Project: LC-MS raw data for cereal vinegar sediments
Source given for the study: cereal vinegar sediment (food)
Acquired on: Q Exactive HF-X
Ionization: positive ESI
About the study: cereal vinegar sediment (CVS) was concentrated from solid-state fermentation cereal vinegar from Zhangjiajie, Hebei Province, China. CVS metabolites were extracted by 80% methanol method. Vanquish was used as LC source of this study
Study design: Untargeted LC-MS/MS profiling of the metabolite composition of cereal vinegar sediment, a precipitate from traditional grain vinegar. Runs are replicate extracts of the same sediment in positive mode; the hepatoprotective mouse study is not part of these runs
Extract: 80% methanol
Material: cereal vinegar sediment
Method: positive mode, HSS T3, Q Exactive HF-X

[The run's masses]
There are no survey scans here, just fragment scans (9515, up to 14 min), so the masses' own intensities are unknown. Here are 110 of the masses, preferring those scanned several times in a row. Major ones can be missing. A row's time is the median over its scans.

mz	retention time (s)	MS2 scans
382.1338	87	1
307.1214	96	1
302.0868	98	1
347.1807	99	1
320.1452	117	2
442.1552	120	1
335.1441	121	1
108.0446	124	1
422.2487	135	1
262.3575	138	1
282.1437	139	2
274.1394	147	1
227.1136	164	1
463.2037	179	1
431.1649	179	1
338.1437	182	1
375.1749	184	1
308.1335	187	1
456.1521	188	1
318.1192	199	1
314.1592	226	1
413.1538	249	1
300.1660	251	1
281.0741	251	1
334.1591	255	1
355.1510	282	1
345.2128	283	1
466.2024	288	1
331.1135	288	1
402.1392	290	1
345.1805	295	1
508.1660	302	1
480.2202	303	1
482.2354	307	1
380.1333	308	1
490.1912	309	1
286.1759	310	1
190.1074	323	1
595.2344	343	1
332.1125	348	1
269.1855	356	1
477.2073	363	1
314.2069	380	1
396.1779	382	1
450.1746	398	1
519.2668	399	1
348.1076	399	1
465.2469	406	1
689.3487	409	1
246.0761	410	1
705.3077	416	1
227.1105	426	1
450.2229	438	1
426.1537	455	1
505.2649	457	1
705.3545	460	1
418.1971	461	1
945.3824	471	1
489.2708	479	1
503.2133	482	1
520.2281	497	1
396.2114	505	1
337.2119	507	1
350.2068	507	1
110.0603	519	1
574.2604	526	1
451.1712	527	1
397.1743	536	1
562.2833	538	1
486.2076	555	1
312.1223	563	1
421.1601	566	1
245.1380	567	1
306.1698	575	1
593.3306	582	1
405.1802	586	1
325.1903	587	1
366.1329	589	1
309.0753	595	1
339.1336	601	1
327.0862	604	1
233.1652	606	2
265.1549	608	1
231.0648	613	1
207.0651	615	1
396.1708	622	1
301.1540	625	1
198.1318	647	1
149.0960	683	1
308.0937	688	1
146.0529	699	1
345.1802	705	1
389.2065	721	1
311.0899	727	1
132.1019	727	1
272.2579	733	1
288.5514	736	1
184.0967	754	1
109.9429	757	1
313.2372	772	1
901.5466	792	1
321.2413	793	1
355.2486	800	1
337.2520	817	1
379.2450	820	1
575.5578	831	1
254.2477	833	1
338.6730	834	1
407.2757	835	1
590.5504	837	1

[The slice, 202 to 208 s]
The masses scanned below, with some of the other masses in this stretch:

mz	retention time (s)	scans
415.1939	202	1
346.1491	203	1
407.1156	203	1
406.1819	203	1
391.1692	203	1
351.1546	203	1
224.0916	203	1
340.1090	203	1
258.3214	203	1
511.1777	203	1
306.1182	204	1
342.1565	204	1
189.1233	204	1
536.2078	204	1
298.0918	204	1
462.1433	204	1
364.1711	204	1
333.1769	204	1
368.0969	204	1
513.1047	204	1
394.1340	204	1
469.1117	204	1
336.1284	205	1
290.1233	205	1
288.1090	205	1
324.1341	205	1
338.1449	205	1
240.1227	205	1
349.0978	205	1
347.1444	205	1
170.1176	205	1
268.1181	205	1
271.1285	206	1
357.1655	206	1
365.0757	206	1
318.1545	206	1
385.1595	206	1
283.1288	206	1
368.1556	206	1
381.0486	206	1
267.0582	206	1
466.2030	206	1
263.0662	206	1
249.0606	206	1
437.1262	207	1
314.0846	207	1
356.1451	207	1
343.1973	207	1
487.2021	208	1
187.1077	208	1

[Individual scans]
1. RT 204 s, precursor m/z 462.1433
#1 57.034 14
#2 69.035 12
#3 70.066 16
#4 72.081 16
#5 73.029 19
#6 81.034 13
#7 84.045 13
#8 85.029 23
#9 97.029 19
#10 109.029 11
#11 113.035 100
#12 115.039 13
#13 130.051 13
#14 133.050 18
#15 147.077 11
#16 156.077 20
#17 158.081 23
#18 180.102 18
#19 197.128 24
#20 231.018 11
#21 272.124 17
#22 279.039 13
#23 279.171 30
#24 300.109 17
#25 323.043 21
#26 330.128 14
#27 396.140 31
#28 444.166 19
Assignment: By mass alone: 113.035 C4H5N2O2+, 97.029 C5H5O2+, 85.029 C4H5O2+, 73.029 C3H5O2+, 70.066 C4H8N+. Commonly read as 70.066 (proline immonium), though other structures fit. No confident formula. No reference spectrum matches.

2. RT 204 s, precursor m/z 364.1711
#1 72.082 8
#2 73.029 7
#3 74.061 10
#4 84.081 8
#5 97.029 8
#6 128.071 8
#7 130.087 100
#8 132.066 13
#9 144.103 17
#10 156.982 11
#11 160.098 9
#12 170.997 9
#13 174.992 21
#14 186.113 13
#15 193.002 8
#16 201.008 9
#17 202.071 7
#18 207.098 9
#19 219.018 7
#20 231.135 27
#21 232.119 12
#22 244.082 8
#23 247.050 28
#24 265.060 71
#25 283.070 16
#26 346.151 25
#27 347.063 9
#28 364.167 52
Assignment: By mass alone: 160.098 C7H14NO3+, 144.103 C7H14NO2+, 132.066 C5H10NO3+, 130.087 C6H12NO2+, 74.061 C3H8NO+. No confident formula. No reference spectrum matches.

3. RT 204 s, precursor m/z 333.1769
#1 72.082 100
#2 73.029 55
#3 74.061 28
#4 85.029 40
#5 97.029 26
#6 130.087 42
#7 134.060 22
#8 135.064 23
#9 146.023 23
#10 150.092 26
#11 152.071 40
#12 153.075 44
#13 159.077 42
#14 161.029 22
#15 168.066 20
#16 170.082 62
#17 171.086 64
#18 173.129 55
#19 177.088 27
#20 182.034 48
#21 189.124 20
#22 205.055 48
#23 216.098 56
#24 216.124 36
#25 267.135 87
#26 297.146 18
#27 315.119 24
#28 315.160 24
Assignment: By mass alone: 173.129 C8H17N2O2+, 159.077 C6H11N2O3+, 130.087 C6H12NO2+, 73.029 C3H5O2+, 72.082 C4H10N+. No confident formula. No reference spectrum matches.

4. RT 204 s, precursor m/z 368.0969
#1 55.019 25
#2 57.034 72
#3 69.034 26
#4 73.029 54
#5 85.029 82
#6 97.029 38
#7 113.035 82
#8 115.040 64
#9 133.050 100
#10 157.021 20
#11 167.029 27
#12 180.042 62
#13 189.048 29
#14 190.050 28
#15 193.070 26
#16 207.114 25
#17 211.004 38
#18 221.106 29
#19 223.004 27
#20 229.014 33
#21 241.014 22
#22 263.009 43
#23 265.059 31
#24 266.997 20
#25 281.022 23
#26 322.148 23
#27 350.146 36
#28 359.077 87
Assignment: Tentative composition C16H18NO9+. Estimated probability 0.56.

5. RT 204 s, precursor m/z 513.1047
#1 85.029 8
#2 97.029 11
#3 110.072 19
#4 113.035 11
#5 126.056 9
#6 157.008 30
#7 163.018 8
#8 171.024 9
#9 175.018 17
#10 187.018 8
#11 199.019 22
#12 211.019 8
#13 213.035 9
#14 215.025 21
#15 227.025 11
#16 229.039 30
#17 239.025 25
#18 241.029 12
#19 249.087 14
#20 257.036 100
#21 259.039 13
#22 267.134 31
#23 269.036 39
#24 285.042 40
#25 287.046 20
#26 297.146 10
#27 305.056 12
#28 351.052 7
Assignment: By mass alone: 126.056 C6H8NO2+, 113.035 C4H5N2O2+, 110.072 C5H8N3+, 97.029 C5H5O2+, 85.029 C4H5O2+. Commonly read as 110.072 (histidine immonium), though other structures fit. No confident formula. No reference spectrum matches.

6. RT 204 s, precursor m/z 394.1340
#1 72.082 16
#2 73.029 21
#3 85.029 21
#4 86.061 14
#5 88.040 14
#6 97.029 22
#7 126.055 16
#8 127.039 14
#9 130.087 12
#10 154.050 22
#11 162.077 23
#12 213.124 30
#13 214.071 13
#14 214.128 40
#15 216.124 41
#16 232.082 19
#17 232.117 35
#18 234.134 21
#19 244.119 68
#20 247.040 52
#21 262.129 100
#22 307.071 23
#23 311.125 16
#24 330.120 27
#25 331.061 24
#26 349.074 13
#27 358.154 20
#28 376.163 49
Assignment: Mass differences fit CH2O2 + H2O to 330.120, C6H10O5 to 232.082, C6H12O6 to 214.071. Tentative composition C15H24NO11+. Estimated probability 0.52.

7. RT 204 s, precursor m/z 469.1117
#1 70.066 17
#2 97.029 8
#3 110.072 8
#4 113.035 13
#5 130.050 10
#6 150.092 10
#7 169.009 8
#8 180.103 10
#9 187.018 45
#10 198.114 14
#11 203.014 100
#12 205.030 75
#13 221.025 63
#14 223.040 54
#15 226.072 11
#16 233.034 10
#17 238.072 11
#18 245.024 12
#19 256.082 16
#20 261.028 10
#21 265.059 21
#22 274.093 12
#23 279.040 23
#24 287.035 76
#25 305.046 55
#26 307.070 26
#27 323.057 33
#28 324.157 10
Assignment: By mass alone: 130.050 C5H8NO3+, 113.035 C4H5N2O2+, 110.072 C5H8N3+, 97.029 C5H5O2+, 70.066 C4H8N+. Commonly read as 70.066 (proline immonium), though other structures fit. No confident formula. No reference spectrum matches.

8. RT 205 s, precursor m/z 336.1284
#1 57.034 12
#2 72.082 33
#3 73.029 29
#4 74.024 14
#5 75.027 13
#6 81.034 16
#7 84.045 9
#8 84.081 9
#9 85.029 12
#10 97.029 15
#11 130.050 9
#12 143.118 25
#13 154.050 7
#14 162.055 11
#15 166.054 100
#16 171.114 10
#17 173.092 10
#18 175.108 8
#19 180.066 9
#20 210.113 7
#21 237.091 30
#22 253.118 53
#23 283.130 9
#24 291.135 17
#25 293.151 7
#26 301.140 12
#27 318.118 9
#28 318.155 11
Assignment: By mass alone: 143.118 C7H15N2O+, 97.029 C5H5O2+, 81.034 C5H5O+, 73.029 C3H5O2+, 72.082 C4H10N+. No confident formula. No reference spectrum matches.

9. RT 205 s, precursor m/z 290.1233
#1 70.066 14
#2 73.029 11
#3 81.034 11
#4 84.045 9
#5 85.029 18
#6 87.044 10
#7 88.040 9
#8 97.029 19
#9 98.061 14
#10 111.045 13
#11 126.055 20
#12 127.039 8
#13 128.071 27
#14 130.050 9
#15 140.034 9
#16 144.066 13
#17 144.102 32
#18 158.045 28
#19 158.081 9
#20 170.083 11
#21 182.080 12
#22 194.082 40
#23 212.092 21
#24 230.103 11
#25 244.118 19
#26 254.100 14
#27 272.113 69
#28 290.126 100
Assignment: The ion is C12H20NO7+. Estimated probability 1.00.

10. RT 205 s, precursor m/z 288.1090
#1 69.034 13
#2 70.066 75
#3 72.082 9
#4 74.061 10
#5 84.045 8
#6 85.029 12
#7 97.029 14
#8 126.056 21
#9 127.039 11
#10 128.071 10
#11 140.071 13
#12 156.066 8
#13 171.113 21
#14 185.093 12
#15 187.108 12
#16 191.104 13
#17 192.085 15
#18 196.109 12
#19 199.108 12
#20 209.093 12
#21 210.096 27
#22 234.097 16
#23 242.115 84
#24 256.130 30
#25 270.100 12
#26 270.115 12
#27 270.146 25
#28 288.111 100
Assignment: Mass differences fit H2O to 270.100, C8H13NO5 to 85.029. By mass alone: 140.071 C7H10NO2+, 126.056 C6H8NO2+, 97.029 C5H5O2+, 70.066 C4H8N+, 69.034 C4H5O+. Commonly read as 70.066 (proline immonium), though other structures fit. No confident formula. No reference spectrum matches.

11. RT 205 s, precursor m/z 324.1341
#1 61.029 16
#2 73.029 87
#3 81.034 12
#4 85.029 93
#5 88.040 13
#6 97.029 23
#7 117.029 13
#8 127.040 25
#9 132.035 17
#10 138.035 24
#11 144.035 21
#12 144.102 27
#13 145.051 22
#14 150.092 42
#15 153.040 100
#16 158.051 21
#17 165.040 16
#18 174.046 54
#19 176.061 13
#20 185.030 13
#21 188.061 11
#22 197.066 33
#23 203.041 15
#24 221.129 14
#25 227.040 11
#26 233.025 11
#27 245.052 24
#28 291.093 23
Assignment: By mass alone: 150.092 C9H12NO+, 144.102 C7H14NO2+, 127.040 C6H7O3+, 85.029 C4H5O2+, 73.029 C3H5O2+. No confident formula. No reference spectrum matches.

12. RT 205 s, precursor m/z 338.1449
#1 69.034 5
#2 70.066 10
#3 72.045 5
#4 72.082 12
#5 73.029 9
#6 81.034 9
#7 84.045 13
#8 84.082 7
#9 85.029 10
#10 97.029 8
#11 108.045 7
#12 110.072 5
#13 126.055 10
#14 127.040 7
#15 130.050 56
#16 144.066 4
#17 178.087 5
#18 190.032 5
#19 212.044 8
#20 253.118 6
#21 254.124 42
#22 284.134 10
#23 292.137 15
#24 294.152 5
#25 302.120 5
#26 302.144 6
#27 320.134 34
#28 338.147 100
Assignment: By mass alone: 130.050 C5H8NO3+, 126.055 C6H8NO2+, 85.029 C4H5O2+, 72.082 C4H10N+, 70.066 C4H8N+. Commonly read as 70.066 (proline immonium), though other structures fit. No confident formula. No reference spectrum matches.

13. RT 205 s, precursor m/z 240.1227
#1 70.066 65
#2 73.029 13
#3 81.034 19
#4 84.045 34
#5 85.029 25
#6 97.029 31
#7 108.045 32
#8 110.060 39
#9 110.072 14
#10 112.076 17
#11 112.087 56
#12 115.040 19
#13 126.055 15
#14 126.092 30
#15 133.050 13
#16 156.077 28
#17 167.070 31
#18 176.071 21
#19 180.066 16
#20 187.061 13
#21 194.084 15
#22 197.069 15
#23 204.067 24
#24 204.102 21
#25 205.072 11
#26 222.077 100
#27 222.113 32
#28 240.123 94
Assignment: Mass differences fit H2O to 222.113, 2 H2O to 204.102. Tentative composition C12H18NO4+. Estimated probability 0.52.

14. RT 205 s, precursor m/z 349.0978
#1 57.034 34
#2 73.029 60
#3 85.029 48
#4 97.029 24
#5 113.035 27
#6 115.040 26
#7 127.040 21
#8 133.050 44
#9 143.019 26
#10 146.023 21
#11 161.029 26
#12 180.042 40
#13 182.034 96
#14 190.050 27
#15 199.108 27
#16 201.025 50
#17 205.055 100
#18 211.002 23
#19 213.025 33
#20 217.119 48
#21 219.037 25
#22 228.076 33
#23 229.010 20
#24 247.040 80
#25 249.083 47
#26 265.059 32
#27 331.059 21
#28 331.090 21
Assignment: Mass differences fit H2O to 331.090. By mass alone: 133.050 C5H9O4+, 113.035 C4H5N2O2+, 85.029 C4H5O2+, 73.029 C3H5O2+, 57.034 C3H5O+. No confident formula. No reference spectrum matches.

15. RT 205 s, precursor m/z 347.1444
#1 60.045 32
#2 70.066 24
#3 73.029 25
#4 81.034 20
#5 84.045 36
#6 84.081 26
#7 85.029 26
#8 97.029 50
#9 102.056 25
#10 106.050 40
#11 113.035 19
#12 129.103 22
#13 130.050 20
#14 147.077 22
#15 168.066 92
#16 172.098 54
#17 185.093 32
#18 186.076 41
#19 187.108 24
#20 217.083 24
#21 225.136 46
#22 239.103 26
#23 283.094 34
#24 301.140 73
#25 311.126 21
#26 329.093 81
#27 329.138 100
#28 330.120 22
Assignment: Mass differences fit NH3 to 330.120, CH2O2 to 301.140, C6H10O5 to 185.093. By mass alone: 172.098 C8H14NO3+, 106.050 C3H8NO3+, 97.029 C5H5O2+, 84.081 C5H10N+, 84.045 C4H6NO+. Commonly read as 84.081 (lysine or pipecolate immonium), 84.045 (glutamate or glutamine fragment), though other structures fit. No confident formula. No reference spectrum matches.

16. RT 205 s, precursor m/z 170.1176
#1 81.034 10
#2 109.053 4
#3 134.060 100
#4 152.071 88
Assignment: Tentative composition C9H16NO2+. Much of the strong signal is not assigned to this ion.

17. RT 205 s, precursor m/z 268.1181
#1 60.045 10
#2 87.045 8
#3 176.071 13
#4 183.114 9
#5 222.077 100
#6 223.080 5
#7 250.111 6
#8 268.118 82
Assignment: Mass differences fit C2H6O to 222.077. Tentative composition C13H18NO5+. Estimated probability 0.72.

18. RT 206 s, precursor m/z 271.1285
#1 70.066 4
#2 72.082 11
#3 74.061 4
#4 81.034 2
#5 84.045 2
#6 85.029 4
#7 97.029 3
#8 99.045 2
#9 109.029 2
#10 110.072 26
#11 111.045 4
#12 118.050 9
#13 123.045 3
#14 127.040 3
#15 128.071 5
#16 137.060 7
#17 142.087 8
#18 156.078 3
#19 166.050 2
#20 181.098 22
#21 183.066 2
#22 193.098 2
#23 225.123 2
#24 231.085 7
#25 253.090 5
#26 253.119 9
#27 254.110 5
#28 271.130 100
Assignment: Mass differences fit H2O to 253.119, C5H7NO3 to 142.087. Tentative composition C12H19N2O5+. Estimated probability 0.56.

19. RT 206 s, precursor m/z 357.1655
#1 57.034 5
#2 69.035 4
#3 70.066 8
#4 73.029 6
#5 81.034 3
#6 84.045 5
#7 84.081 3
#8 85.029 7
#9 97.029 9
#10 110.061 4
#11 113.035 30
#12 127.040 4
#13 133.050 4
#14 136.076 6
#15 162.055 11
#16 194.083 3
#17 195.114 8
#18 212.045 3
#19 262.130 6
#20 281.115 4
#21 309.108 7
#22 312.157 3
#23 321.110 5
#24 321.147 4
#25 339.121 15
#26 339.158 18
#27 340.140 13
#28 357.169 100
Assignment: Mass differences fit NH3 to 340.140, 2 H2O to 321.147, C6H10O5 to 195.114. Tentative composition C16H25N2O7+. Estimated probability 0.72.

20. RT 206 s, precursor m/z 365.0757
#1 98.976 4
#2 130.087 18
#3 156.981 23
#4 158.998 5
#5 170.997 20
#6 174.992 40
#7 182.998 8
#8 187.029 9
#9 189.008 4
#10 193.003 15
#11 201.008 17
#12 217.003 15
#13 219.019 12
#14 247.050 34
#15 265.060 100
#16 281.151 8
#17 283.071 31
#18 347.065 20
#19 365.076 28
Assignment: Mass differences fit C6H10O4 to 219.019. By mass alone: 130.087 C6H12NO2+. No confident formula. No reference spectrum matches.

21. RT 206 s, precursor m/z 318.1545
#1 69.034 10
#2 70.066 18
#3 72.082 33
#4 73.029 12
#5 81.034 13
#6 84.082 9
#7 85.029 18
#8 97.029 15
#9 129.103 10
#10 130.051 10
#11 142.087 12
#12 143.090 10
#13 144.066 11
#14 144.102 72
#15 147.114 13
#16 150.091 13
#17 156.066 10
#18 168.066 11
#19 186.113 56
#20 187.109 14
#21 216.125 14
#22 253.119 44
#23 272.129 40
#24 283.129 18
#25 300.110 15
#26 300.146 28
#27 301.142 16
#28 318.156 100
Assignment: Mass differences fit H2O to 300.146, C5H8O4 to 186.113. Ion C14H24NO7+, likely [M+H]+ of C14H23NO7; structure open. Estimated probability 0.85.

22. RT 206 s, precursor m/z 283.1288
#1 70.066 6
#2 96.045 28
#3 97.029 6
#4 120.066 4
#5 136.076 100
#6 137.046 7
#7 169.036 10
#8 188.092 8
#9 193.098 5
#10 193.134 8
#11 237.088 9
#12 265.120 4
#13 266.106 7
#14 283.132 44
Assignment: The ion is C13H19N2O5+. Estimated probability 1.00. Likely class: Carboxylic acids and derivatives.

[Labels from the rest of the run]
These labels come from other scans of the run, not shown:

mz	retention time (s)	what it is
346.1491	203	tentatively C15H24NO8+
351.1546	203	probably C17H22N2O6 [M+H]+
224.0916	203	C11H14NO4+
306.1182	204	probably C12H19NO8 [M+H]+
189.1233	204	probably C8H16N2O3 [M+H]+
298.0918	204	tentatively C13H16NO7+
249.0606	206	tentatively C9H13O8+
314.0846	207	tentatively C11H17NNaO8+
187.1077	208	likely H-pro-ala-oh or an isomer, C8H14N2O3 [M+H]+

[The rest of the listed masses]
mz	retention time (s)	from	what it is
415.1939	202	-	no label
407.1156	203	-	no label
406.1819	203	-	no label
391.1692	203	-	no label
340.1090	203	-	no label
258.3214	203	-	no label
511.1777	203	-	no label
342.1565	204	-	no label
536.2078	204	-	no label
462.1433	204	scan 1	no label
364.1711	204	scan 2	no label
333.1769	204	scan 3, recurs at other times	no label (perhaps background, or a peak's tail)
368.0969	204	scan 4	tentatively C16H18NO9+
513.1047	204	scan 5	no label
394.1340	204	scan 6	tentatively C15H24NO11+
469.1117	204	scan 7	no label
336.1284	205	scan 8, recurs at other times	no label (perhaps background, or a peak's tail)
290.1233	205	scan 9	C12H20NO7+
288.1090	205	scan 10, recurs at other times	no label (perhaps background, or a peak's tail)
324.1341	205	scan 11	no label
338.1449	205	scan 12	no label
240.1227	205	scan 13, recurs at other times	tentatively C12H18NO4+ (perhaps background, or a peak's tail)
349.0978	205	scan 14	no label
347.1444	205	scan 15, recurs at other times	no label (perhaps background, or a peak's tail)
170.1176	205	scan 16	tentatively C9H16NO2+ (the spectrum may be mixed)
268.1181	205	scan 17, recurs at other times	tentatively C13H18NO5+ (perhaps background, or a peak's tail)
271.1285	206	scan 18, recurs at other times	tentatively C12H19N2O5+ (perhaps background, or a peak's tail)
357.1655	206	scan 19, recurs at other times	tentatively C16H25N2O7+ (perhaps background, or a peak's tail)
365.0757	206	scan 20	no label
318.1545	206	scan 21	probably C14H23NO7 [M+H]+
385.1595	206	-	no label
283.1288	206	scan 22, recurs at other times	C13H19N2O5+ (perhaps background, or a peak's tail)
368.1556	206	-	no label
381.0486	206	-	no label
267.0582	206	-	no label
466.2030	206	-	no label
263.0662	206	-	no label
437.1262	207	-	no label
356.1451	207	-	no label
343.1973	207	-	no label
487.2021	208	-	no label